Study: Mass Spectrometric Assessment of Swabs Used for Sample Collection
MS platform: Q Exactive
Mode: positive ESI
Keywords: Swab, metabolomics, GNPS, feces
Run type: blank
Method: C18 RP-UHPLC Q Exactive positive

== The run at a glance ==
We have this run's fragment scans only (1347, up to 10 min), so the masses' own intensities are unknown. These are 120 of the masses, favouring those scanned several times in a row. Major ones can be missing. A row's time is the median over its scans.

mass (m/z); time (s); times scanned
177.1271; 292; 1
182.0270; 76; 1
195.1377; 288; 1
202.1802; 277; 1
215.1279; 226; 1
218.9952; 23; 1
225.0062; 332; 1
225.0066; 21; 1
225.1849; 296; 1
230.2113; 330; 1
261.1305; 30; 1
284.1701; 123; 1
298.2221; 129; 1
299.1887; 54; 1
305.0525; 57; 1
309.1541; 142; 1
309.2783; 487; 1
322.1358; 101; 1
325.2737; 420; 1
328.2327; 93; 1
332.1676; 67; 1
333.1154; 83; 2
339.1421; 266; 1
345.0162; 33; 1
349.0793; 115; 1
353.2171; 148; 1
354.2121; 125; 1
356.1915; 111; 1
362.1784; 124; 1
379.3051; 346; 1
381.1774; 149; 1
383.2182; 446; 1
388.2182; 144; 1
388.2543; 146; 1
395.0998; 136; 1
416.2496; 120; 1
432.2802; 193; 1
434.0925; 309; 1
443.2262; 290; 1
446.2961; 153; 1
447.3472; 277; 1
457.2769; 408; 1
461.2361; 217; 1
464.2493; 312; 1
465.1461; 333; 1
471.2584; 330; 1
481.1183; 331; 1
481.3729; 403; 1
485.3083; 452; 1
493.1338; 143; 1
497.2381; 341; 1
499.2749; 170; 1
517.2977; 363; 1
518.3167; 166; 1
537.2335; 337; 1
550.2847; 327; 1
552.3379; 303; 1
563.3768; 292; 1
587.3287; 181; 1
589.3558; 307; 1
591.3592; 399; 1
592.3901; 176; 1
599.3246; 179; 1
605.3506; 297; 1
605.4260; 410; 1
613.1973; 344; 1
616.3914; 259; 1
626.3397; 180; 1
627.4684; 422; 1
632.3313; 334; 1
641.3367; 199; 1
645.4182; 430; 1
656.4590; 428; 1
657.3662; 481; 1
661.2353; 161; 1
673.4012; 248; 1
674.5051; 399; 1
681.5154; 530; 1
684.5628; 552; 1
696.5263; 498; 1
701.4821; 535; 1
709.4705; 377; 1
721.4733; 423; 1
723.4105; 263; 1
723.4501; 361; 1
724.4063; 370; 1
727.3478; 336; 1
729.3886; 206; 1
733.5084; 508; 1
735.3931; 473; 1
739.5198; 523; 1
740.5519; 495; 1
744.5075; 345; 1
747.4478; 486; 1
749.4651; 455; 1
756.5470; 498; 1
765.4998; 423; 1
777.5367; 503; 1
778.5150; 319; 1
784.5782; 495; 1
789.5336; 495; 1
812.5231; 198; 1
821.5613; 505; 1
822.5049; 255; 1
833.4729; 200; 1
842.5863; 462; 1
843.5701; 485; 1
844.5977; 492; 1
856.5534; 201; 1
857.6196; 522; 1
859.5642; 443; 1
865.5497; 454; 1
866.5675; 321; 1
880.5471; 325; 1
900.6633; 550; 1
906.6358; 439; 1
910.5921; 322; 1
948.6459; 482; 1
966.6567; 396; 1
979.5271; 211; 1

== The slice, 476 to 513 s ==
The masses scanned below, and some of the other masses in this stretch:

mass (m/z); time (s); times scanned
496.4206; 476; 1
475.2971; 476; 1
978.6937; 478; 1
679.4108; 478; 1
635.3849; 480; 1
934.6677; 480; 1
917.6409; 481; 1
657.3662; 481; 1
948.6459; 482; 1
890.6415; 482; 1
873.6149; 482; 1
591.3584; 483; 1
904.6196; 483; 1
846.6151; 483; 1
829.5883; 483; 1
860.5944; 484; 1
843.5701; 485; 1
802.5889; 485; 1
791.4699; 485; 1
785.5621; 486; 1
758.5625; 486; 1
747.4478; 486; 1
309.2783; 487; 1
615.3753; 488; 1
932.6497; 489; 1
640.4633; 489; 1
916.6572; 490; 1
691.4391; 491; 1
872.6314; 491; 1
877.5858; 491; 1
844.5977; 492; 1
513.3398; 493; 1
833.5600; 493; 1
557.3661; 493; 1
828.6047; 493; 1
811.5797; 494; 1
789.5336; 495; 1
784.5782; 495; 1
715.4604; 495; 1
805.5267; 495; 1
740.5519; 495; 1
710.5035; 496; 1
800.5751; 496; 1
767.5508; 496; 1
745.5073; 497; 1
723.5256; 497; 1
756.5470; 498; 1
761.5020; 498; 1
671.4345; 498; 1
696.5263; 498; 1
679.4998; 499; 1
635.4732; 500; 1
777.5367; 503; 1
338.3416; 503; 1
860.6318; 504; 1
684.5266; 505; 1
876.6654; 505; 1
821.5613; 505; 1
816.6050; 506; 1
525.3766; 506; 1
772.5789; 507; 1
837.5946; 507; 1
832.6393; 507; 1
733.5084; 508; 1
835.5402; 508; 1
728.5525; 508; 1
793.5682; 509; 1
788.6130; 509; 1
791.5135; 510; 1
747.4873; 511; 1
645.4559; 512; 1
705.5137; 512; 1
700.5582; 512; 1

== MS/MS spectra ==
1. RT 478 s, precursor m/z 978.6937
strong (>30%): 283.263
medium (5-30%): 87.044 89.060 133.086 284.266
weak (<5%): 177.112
Ion C48H100NO18+, likely [M+NH4]+ of C48H96O18; structure open. (p = 0.92).
Possible structures for C48H96O18 [M+NH4]+ (probability):
- CCCCCCCCCCCCCCCC(=O)OCCOCCOCCOCCOCCOCCOCCOCCOCCOCCOCCOCCOCCOCCOCCOCCO (in silico) 0.22
- something else 0.78

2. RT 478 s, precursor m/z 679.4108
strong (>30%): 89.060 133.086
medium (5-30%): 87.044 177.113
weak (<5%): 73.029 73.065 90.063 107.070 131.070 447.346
Ion C30H63O16+, likely [M+H]+ of C30H62O16; structure open. (p = 0.95) Likely class: Organooxygen compounds.

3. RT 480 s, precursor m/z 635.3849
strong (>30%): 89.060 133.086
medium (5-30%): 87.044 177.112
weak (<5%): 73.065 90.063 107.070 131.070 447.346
Likely HO-PEG14-OH, OCCOCCOCCOCCOCCOCCOCCOCCOCCOCCOCCOCCOCCOCCO or a close isomer (C28H58O15, [M+H]+). (p = 0.81). Likely class: Organooxygen compounds.
Possible structures for C28H58O15 [M+H]+ (probability):
- HO-PEG14-OH, OCCOCCOCCOCCOCCOCCOCCOCCOCCOCCOCCOCCOCCOCCO 0.42
- something else 0.58

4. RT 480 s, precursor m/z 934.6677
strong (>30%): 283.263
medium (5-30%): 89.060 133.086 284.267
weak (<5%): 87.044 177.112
Likely CCCCCCCCCCCCCCCC(=O)OCCOCCOCCOCCOCCOCCOCCOCCOCCOCCOCCOCCOCCOCCOCCO or a close isomer (C46H92O17, [M+NH4]+). (p = 0.71) Likely class: Fatty Acyls.

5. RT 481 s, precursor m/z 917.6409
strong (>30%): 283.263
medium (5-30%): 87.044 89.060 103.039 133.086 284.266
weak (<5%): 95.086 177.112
Comes out with scan 4, and the two masses fit one molecule, C46H92O17, as [M+NH4]+ there and [M+H]+ here. That would make the ion C46H93O17+.

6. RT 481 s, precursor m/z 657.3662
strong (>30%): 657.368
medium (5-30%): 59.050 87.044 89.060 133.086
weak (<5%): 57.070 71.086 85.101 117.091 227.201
Elutes with scan 3, and the two masses fit one molecule, C28H58O15, as [M+H]+ there and [M+Na]+ here. Likely HO-PEG14-OH, OCCOCCOCCOCCOCCOCCOCCOCCOCCOCCOCCOCCOCCOCCO (C28H58O15, [M+Na]+). (p = 0.77) Likely class: Organooxygen compounds. Another ion of the same compound would help confirm this.

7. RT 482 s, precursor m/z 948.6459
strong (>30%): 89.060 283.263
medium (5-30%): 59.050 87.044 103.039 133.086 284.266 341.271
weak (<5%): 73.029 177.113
Small ions: 103.039 C4H7O3+, 89.060 C4H9O2+, 87.044 C4H7O2+, 59.050 C3H7O+. Commonly read as 89.060 (polyethylene glycol unit), though other structures fit.

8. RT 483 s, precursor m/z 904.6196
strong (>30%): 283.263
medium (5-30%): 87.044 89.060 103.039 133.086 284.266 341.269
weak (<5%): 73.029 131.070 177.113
Peaks explained: 341.269 C20H37O4+, 283.263 C18H35O2+, 103.039 C4H7O3+, 89.060 C4H9O2+, 87.044 C4H7O2+. Ion C44H90NO17+, likely [M+NH4]+ of C44H86O17; structure open. (p = 0.89).
Possible structures for C44H86O17 [M+NH4]+ (probability):
- CCCCCCCCCCCCCCCC(=O)OCCOCCOCCOCCOCCOCCOCCOCCOCCOCCOCCOCCOCCOCC(=O)O (in silico) 0.19
- something else 0.81

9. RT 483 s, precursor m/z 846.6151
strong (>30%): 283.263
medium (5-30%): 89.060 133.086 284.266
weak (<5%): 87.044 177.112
Likely CCCCCCCCCCCCCCCC(=O)OCCOCCOCCOCCOCCOCCOCCOCCOCCOCCOCCOCCOCCO or a close isomer (C42H84O15, [M+NH4]+). (p = 0.74) Likely class: Fatty Acyls.

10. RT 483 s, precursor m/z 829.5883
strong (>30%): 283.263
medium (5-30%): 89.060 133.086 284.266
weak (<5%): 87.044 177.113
Appears at about the same time as scan 9, and the two masses fit one molecule, C42H84O15, as [M+NH4]+ there and [M+H]+ here. Assigned product ions: 283.263 C18H35O2+, 89.060 C4H9O2+. [M+H]+ of C42H84O15; a weak lead is CCCCCCCCCCCCCCCC(=O)OCCOCCOCCOCCOCCOCCOCCOCCOCCOCCOCCOCCOCCO or something close to it. (p = 0.66)

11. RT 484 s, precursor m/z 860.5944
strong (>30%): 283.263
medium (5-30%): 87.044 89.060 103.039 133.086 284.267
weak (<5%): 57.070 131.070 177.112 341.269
Assigned ions: 283.263 C18H35O2+, 89.060 C4H9O2+. Ion C42H86NO16+, likely [M+NH4]+ of C42H82O16; structure open. (p = 0.97) Likely class: Carboxylic acids and derivatives.

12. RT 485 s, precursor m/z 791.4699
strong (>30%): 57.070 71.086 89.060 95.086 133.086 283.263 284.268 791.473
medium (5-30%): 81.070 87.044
Small ions: 95.086 C7H11+, 89.060 C4H9O2+, 87.044 C4H7O2+, 71.086 C5H11+, 57.070 C4H9+. Commonly read as 89.060 (polyethylene glycol unit), though other structures fit.

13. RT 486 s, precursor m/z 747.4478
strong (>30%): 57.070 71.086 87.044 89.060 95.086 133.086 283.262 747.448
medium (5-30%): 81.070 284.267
Small ions: 95.086 C7H11+, 89.060 C4H9O2+, 87.044 C4H7O2+, 71.086 C5H11+, 57.070 C4H9+. Commonly read as 89.060 (polyethylene glycol unit), though other structures fit.

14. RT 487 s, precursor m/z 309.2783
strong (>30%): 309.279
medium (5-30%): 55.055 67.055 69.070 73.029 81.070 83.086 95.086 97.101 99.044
Fragment formulas: 95.086 C7H11+, 83.086 C6H11+, 69.070 C5H9+, 55.055 C4H7+. Ion formula C20H37O2+; adduct and structure open. (p = 1.00)

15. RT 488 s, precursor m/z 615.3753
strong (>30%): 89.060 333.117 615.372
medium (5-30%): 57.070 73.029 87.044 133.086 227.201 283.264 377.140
Small ions: 89.060 C4H9O2+, 87.044 C4H7O2+, 73.029 C3H5O2+, 57.070 C4H9+. Commonly read as 89.060 (polyethylene glycol unit), though other structures fit.

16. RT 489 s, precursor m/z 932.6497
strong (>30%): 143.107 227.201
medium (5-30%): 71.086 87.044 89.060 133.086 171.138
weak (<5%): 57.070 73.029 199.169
Small ions: 171.138 C10H19O2+, 143.107 C8H15O2+, 89.060 C4H9O2+, 87.044 C4H7O2+, 71.086 C5H11+. Commonly read as 89.060 (polyethylene glycol unit), though other structures fit.

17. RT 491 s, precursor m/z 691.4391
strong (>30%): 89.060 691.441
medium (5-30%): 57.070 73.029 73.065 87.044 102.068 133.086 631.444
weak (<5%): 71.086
Small ions: 89.060 C4H9O2+, 87.044 C4H7O2+, 73.065 C4H9O+, 73.029 C3H5O2+, 57.070 C4H9+. Commonly read as 89.060 (polyethylene glycol unit), though other structures fit.

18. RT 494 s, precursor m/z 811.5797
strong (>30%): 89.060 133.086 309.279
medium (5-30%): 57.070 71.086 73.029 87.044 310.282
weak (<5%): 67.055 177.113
[M+H]+ of C42H82O14; a weak lead is CCCCCCCCC=CCCCCCCCC(=O)OCCOCCOCCOCCOCCOCCOCCOCCOCCOCCOCCOCCO or something close to it. (p = 0.59)

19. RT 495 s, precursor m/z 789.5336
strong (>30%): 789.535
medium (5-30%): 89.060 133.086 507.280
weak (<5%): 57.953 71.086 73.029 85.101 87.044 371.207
Ion C40H78NaO13+, likely [M+Na]+ of C40H78O13; structure open. Another ion of the same compound would help confirm this. (p = 0.90)

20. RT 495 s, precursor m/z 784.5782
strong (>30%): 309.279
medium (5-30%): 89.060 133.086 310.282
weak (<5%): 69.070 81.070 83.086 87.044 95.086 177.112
Appears at about the same time as scan 19, and the two masses fit one molecule, C40H78O13, as [M+Na]+ there and [M+NH4]+ here. The ion is then C40H82NO13+.
Possible structures for C40H78O13 [M+NH4]+ (probability):
- CCCCCCCCC=CCCCCCCCC(=O)OCCOCCOCCOCCOCCOCCOCCOCCOCCOCCOCCO (in silico) 0.20
- something else 0.80

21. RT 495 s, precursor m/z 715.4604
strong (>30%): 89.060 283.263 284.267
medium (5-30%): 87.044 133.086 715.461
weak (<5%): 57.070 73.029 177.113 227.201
Small ions: 89.060 C4H9O2+, 87.044 C4H7O2+. Commonly read as 89.060 (polyethylene glycol unit), though other structures fit.

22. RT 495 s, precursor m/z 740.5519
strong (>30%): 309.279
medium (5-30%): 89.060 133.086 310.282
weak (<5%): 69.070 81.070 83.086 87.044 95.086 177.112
Assigned ions: 309.279 C20H37O2+, 89.060 C4H9O2+. Ion C38H78NO12+, likely [M+NH4]+ of C38H74O12; structure open. (p = 1.00). Likely class: Fatty Acyls.
Possible structures for C38H74O12 [M+NH4]+ (probability):
- CCCCCCCCC=CCCCCCCCC(=O)OCCOCCOCCOCCOCCOCCOCCOCCOCCOCCO (in silico) 0.22
- something else 0.78

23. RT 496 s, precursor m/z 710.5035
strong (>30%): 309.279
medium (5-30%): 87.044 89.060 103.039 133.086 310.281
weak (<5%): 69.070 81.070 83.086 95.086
Small ions: 103.039 C4H7O3+, 89.060 C4H9O2+, 87.044 C4H7O2+. Commonly read as 89.060 (polyethylene glycol unit), though other structures fit. Candidate ion formulas, none certain: C36H72NO12+, score 0.28.

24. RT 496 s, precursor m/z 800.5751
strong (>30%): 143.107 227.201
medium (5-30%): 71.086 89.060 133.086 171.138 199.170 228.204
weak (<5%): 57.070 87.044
Fragment formulas: 227.201 C14H27O2+, 171.138 C10H19O2+, 143.107 C8H15O2+, 89.060 C4H9O2+. Ion C40H82NO14+, likely [M+NH4]+ of C40H78O14; structure open. (p = 0.97).
Possible structures for C40H78O14 [M+NH4]+ (probability):
- CCCCCCCCCCCC(=O)OCCOCCOCCOCCOCCOCCOCCOCCOCCOCCOCCOC(=O)CCCCC 0.43
- CCCCCCCCCC(=O)OCCOCCOCCOCCOCCOCCOCCOCCOCCOCCOCCOC(=O)CCCCCCC 0.05
- CCCCCCCCCC(=O)OCCOCCOCCOCCOCCOCCOCCOCCOCCOCCOCCOC(=O)C(CC)CCCC 0.05
- something else 0.47

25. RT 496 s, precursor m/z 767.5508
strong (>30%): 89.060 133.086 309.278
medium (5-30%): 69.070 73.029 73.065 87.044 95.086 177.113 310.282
Elutes with scan 19, and the two masses fit one molecule, C40H78O13, as [M+Na]+ there and [M+H]+ here. The ion is then C40H79O13+.
Possible structures for C40H78O13 [M+H]+ (probability):
- CCCCCCCCC=CCCCCCCCC(=O)OCCOCCOCCOCCOCCOCCOCCOCCOCCOCCOCCO (in silico) 0.14
- something else 0.86

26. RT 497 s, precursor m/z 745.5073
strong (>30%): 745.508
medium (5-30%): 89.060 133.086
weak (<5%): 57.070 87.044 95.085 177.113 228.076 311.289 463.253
Elutes with scan 22, and the two masses fit one molecule, C38H74O12, as [M+NH4]+ there and [M+Na]+ here. That would make the ion C38H74NaO12+.

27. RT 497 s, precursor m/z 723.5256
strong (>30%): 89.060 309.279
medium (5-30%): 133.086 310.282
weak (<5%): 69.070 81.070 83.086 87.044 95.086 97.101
Comes out with scan 22, and the two masses fit one molecule, C38H74O12, as [M+NH4]+ there and [M+H]+ here. That would make the ion C38H75O12+.

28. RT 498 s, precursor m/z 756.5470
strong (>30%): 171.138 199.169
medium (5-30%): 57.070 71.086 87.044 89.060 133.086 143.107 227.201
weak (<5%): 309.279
Assigned product ions: 227.201 C14H27O2+, 199.169 C12H23O2+, 171.138 C10H19O2+, 143.107 C8H15O2+, 89.060 C4H9O2+, 87.044 C4H7O2+. Tentatively CCCCCCCCCC(=O)OCCOCCOCCOCCOCCOCCOCCOCCOCCOCCOC(=O)CCCCCCC (C38H74O13, [M+NH4]+). (p = 0.53).
Possible structures for C38H74O13 [M+NH4]+ (probability):
- CCCCCCCCCC(=O)OCCOCCOCCOCCOCCOCCOCCOCCOCCOCCOC(=O)CCCCCCC 0.53
- CCCCCCCCCCCC(=O)OCCOCCOCCOCCOCCOCCOCCOCCOCCOCCOC(=O)CCCCC 0.09
- CCCCCCCCCC(=O)OCCOCCOCCOCCOCCOCCOCCOCCOCCOCCOC(=O)C(CC)CCCC 0.09
- something else 0.29

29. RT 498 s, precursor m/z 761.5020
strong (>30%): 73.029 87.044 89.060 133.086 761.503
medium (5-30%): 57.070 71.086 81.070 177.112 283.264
Elutes with scan 28, and the two masses fit one molecule, C38H74O13, as [M+NH4]+ there and [M+Na]+ here. That would make the ion C38H74NaO13+.

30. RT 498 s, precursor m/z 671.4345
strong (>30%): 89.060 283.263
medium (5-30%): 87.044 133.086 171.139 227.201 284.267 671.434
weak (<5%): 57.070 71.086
Ion formula probably C34H64NaO11+. (p = 0.68).
Possible structures for C34H64O11 [M+Na]+ (probability):
- CCCCCCCCC=CCCCCCCCC(=O)OCCOCCOCCOCCOCCOCCOCCOCC(=O)O (in silico) 0.17
- something else 0.83

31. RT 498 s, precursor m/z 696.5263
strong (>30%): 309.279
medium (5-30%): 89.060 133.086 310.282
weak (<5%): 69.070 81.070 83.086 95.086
[M+NH4]+ of C36H70O11; a weak lead is CCCCCCCCC=CCCCCCCCC(=O)OCCOCCOCCOCCOCCOCCOCCOCCOCCO or something close to it. (p = 0.65) Likely class: Fatty Acyls.

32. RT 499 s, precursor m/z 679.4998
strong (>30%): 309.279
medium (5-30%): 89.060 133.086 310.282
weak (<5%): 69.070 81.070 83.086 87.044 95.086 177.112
Elutes with scan 31, and together they fit one molecule, C36H70O11, as [M+NH4]+ there and [M+H]+ here. That would make the ion C36H71O11+.

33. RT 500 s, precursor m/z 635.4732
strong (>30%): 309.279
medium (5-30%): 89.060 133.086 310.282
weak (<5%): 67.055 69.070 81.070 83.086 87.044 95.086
Ion formula C34H67O10+; adduct and structure open. (p = 0.98) Likely class: Fatty Acyls.

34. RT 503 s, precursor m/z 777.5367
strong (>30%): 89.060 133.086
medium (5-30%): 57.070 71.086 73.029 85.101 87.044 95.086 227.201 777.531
Small ions: 89.060 C4H9O2+, 87.044 C4H7O2+, 85.101 C6H13+, 73.029 C3H5O2+, 57.070 C4H9+. Commonly read as 89.060 (polyethylene glycol unit), though other structures fit.

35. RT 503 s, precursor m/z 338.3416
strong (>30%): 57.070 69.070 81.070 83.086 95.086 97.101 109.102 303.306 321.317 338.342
FA 22:1 amide, C22H43NO, [M+H]+ (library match). Belongs to fatty acid amide.

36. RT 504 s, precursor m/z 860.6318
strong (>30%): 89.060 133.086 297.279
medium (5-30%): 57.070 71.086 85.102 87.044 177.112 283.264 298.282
Assigned product ions: 297.279 C19H37O2+, 89.060 C4H9O2+, 87.044 C4H7O2+, 85.102 C6H13+, 71.086 C5H11+, 57.070 C4H9+. Ion C43H90NO15+, likely [M+NH4]+ of C43H86O15; structure open. (p = 0.81).
Possible structures for C43H86O15 [M+NH4]+ (probability):
- CCCCCCCCCCCCCCCCC(=O)OCCOCCOCCOCCOCCOCCOCCOCCOCCOCCOCCOCCOCCO (in silico) 0.18
- something else 0.82

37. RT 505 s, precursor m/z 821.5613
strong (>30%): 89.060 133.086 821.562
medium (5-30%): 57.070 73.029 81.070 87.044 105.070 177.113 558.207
Ion C41H82NaO14+, likely [M+Na]+ of C41H82O14; structure open. Another ion of the same compound would help confirm this. (p = 0.76)

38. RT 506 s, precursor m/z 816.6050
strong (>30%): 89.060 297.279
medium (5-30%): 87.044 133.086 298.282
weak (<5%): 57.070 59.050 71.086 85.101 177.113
Appears at about the same time as scan 37, and the two masses fit one molecule, C41H82O14, as [M+Na]+ there and [M+NH4]+ here. So this ion is probably C41H86NO14+.
Possible structures for C41H82O14 [M+NH4]+ (probability):
- CCCCCCCCCCCCCCCCC(=O)OCCOCCOCCOCCOCCOCCOCCOCCOCCOCCOCCOCCO (in silico) 0.19
- something else 0.81

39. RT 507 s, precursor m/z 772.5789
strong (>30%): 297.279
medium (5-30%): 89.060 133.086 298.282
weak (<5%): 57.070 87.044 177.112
Fragments: 297.279 C19H37O2+, 89.060 C4H9O2+. Ion C39H82NO13+, likely [M+NH4]+ of C39H78O13; structure open. (p = 0.83).
Possible structures for C39H78O13 [M+NH4]+ (probability):
- CCCCCCCCCCCCCCCCC(=O)OCCOCCOCCOCCOCCOCCOCCOCCOCCOCCOCCO (in silico) 0.19
- something else 0.81

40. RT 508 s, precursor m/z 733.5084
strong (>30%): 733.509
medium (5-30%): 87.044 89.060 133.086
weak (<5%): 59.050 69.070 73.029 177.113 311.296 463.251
Ion C37H74NaO12+, likely [M+Na]+ of C37H74O12; structure open. Another ion of the same compound would help confirm this. (p = 0.80)

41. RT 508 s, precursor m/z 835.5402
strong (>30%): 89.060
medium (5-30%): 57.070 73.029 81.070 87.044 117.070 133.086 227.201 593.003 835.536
Small ions: 89.060 C4H9O2+, 87.044 C4H7O2+, 81.070 C6H9+, 73.029 C3H5O2+, 57.070 C4H9+. Commonly read as 89.060 (polyethylene glycol unit), though other structures fit.

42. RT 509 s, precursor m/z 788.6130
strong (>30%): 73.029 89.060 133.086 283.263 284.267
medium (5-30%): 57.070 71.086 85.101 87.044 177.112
Ion C40H86NO13+, likely [M+NH4]+ of C40H82O13; structure open. (p = 0.94) Likely class: Organooxygen compounds.

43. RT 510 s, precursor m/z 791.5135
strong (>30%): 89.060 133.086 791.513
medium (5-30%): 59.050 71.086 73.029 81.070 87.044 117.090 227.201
Small ions: 89.060 C4H9O2+, 87.044 C4H7O2+, 81.070 C6H9+, 73.029 C3H5O2+, 71.086 C5H11+. Commonly read as 89.060 (polyethylene glycol unit), though other structures fit.

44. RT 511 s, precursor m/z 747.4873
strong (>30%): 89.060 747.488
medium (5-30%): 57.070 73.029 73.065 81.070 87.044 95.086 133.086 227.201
Small ions: 89.060 C4H9O2+, 87.044 C4H7O2+, 81.070 C6H9+, 73.029 C3H5O2+, 57.070 C4H9+. Commonly read as 89.060 (polyethylene glycol unit), though other structures fit. Candidate ion formulas, none certain: C39H71O13+, score 0.23.

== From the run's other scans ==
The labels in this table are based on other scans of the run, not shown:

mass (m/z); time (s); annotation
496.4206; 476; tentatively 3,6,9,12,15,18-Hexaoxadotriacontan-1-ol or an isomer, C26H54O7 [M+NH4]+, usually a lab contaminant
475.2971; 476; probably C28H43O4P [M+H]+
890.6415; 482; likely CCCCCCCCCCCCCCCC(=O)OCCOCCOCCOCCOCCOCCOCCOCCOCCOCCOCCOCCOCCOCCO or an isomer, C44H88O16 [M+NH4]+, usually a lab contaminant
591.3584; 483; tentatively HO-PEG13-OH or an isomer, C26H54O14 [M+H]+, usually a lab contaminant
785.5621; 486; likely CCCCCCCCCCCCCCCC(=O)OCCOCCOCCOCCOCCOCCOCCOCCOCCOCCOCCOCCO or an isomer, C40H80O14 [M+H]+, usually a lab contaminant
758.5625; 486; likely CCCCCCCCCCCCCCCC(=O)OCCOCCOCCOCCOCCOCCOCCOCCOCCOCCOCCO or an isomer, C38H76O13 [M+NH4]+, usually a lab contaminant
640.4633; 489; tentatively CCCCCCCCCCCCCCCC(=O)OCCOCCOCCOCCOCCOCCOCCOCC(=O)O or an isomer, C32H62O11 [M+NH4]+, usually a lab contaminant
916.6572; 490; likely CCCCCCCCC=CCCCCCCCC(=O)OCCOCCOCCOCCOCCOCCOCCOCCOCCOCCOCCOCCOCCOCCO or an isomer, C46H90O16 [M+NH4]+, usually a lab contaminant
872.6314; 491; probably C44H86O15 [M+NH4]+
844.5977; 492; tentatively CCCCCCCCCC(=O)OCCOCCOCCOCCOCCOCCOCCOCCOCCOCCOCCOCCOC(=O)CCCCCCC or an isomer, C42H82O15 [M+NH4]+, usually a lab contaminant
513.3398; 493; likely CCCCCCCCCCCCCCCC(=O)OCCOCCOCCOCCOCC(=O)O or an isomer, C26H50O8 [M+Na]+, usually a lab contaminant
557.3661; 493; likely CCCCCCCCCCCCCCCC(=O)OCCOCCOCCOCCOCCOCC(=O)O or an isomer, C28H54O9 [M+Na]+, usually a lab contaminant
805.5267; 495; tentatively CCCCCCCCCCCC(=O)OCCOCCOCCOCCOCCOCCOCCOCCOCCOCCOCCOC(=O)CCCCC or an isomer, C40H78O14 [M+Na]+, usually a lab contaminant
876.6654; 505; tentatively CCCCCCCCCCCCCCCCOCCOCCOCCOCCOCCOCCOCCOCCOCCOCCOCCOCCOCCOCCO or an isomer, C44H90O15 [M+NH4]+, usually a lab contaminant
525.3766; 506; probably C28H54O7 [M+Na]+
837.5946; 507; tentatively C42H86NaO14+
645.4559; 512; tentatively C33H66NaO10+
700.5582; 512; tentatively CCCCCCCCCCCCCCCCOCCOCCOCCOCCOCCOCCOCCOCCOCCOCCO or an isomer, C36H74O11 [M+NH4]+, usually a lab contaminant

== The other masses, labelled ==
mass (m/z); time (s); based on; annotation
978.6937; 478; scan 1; probably C48H96O18 [M+NH4]+
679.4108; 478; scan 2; probably C30H62O16 [M+H]+
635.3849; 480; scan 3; likely HO-PEG14-OH or an isomer, C28H58O15 [M+H]+, usually a lab contaminant
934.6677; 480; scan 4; likely CCCCCCCCCCCCCCCC(=O)OCCOCCOCCOCCOCCOCCOCCOCCOCCOCCOCCOCCOCCOCCOCCO or an isomer, C46H92O17 [M+NH4]+, usually a lab contaminant
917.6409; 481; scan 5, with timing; probably [M+H]+ of the molecule that gives 934.6677 (C46H92O17), usually a lab contaminant
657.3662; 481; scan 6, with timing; probably [M+Na]+ of the molecule that gives 635.3849 (likely HO-PEG14-OH or an isomer), usually a lab contaminant
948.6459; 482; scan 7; not assigned
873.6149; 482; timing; probably [M+H]+ of the molecule that gives 890.6415 (C44H88O16), usually a lab contaminant
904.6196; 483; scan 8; probably C44H86O17 [M+NH4]+
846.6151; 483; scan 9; likely CCCCCCCCCCCCCCCC(=O)OCCOCCOCCOCCOCCOCCOCCOCCOCCOCCOCCOCCOCCO or an isomer, C42H84O15 [M+NH4]+, usually a lab contaminant
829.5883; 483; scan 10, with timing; probably [M+H]+ of the molecule that gives 846.6151 (C42H84O15), usually a lab contaminant
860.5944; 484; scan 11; probably C42H82O16 [M+NH4]+
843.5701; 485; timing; probably [M+H]+ of the molecule that gives 860.5944 (C42H82O16)
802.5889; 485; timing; probably [M+NH4]+ of the molecule that gives 785.5621 (C40H80O14), usually a lab contaminant
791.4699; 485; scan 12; not assigned
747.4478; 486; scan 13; not assigned
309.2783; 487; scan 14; C20H37O2+
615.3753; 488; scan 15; not assigned
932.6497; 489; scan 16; not assigned
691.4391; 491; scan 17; not assigned
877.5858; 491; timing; probably [M+Na]+ of the molecule that gives 872.6314 (C44H86O15)
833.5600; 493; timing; probably [M+Na]+ of the molecule that gives 811.5797 (C42H82O14), usually a lab contaminant
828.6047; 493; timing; probably [M+NH4]+ of the molecule that gives 811.5797 (C42H82O14), usually a lab contaminant
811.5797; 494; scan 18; tentatively CCCCCCCCC=CCCCCCCCC(=O)OCCOCCOCCOCCOCCOCCOCCOCCOCCOCCOCCOCCO or an isomer, C42H82O14 [M+H]+, usually a lab contaminant
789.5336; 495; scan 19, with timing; probably [M+Na]+ of the molecule that gives 784.5782 (C40H78O13)
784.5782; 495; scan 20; probably C40H78O13 [M+NH4]+
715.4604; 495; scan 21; not assigned
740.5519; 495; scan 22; probably C38H74O12 [M+NH4]+
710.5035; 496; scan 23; not assigned
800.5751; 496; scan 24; probably C40H78O14 [M+NH4]+
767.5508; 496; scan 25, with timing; probably [M+H]+ of the molecule that gives 784.5782 (C40H78O13)
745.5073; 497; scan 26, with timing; probably [M+Na]+ of the molecule that gives 740.5519 (C38H74O12)
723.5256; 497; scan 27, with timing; probably [M+H]+ of the molecule that gives 740.5519 (C38H74O12)
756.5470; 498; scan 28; tentatively CCCCCCCCCC(=O)OCCOCCOCCOCCOCCOCCOCCOCCOCCOCCOC(=O)CCCCCCC, C38H74O13 [M+NH4]+, usually a lab contaminant
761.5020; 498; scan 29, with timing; probably [M+Na]+ of the molecule that gives 756.5470 (C38H74O13), usually a lab contaminant
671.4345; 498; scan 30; tentatively C34H64NaO11+
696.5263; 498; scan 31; tentatively CCCCCCCCC=CCCCCCCCC(=O)OCCOCCOCCOCCOCCOCCOCCOCCOCCO or an isomer, C36H70O11 [M+NH4]+, usually a lab contaminant
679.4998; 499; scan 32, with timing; probably [M+H]+ of the molecule that gives 696.5263 (C36H70O11), usually a lab contaminant
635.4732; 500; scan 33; C34H67O10+
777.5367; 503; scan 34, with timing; probably [M+Na]+ of the molecule that gives 772.5789 (C39H78O13)
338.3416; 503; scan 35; putatively FA 22:1 amide, C22H43NO [M+H]+, usually a lab contaminant
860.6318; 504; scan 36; probably C43H86O15 [M+NH4]+
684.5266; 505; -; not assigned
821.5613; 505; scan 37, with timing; probably [M+Na]+ of the molecule that gives 816.6050 (C41H82O14)
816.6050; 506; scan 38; probably C41H82O14 [M+NH4]+
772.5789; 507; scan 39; probably C39H78O13 [M+NH4]+
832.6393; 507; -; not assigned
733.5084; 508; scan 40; probably C37H74O12 [M+Na]+
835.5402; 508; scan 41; not assigned
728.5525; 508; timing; probably [M+NH4]+ of the molecule that gives 733.5084 (C37H74O12)
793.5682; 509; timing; probably [M+Na]+ of the molecule that gives 788.6130 (C40H82O13)
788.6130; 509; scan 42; probably C40H82O13 [M+NH4]+
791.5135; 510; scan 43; not assigned
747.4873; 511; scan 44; not assigned
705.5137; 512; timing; probably [M+Na]+ of the molecule that gives 700.5582 (C36H74O11), usually a lab contaminant

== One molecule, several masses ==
- At 480 s, 2 masses probably come from one molecule, likely HO-PEG14-OH or an isomer (C28H58O15), usually a lab contaminant: 635.3849 [M+H]+ and 657.3662 [M+Na]+.
- At 480 s, 2 masses probably come from one molecule, likely CCCCCCCCCCCCCCCC(=O)OCCOCCOCCOCCOCCOCCOCCOCCOCCOCCOCCOCCOCCOCCOCCO or an isomer (C46H92O17), usually a lab contaminant: 934.6677 [M+NH4]+ and 917.6409 [M+H]+.
- At 482 s, 2 masses probably come from one molecule, likely CCCCCCCCCCCCCCCC(=O)OCCOCCOCCOCCOCCOCCOCCOCCOCCOCCOCCOCCOCCOCCO or an isomer (C44H88O16), usually a lab contaminant: 890.6415 [M+NH4]+ and 873.6149 [M+H]+.
- At 483 s, 2 masses probably come from one molecule, likely CCCCCCCCCCCCCCCC(=O)OCCOCCOCCOCCOCCOCCOCCOCCOCCOCCOCCOCCOCCO or an isomer (C42H84O15), usually a lab contaminant: 846.6151 [M+NH4]+ and 829.5883 [M+H]+.
- At 484 s, 2 masses probably come from one molecule, C42H82O16: 860.5944 [M+NH4]+ and 843.5701 [M+H]+.
- At 486 s, 2 masses probably come from one molecule, likely CCCCCCCCCCCCCCCC(=O)OCCOCCOCCOCCOCCOCCOCCOCCOCCOCCOCCOCCO or an isomer (C40H80O14), usually a lab contaminant: 785.5621 [M+H]+ and 802.5889 [M+NH4]+.
- At 491 s, 2 masses probably come from one molecule, C44H86O15: 872.6314 [M+NH4]+ and 877.5858 [M+Na]+.
- At 494 s, 3 masses probably come from one molecule, tentatively CCCCCCCCC=CCCCCCCCC(=O)OCCOCCOCCOCCOCCOCCOCCOCCOCCOCCOCCOCCO or an isomer (C42H82O14), usually a lab contaminant: 811.5797 [M+H]+, 833.5600 [M+Na]+ and 828.6047 [M+NH4]+.
- At 495 s, 3 masses probably come from one molecule, C40H78O13: 784.5782 [M+NH4]+, 767.5508 [M+H]+ and 789.5336 [M+Na]+.
- At 495 s, 3 masses probably come from one molecule, C38H74O12: 740.5519 [M+NH4]+, 723.5256 [M+H]+ and 745.5073 [M+Na]+.
- At 498 s, 2 masses probably come from one molecule, tentatively CCCCCCCCCC(=O)OCCOCCOCCOCCOCCOCCOCCOCCOCCOCCOC(=O)CCCCCCC (C38H74O13), usually a lab contaminant: 756.5470 [M+NH4]+ and 761.5020 [M+Na]+.
- At 498 s, 2 masses probably come from one molecule, tentatively CCCCCCCCC=CCCCCCCCC(=O)OCCOCCOCCOCCOCCOCCOCCOCCOCCO or an isomer (C36H70O11), usually a lab contaminant: 696.5263 [M+NH4]+ and 679.4998 [M+H]+.
- At 506 s, 2 masses probably come from one molecule, C41H82O14: 816.6050 [M+NH4]+ and 821.5613 [M+Na]+.
- At 507 s, 2 masses probably come from one molecule, C39H78O13: 772.5789 [M+NH4]+ and 777.5367 [M+Na]+.
- At 508 s, 2 masses probably come from one molecule, C37H74O12: 733.5084 [M+Na]+ and 728.5525 [M+NH4]+.
- At 509 s, 2 masses probably come from one molecule, C40H82O13: 788.6130 [M+NH4]+ and 793.5682 [M+Na]+.
- At 512 s, 2 masses probably come from one molecule, tentatively CCCCCCCCCCCCCCCCOCCOCCOCCOCCOCCOCCOCCOCCOCCOCCO or an isomer (C36H74O11), usually a lab contaminant: 700.5582 [M+NH4]+ and 705.5137 [M+Na]+.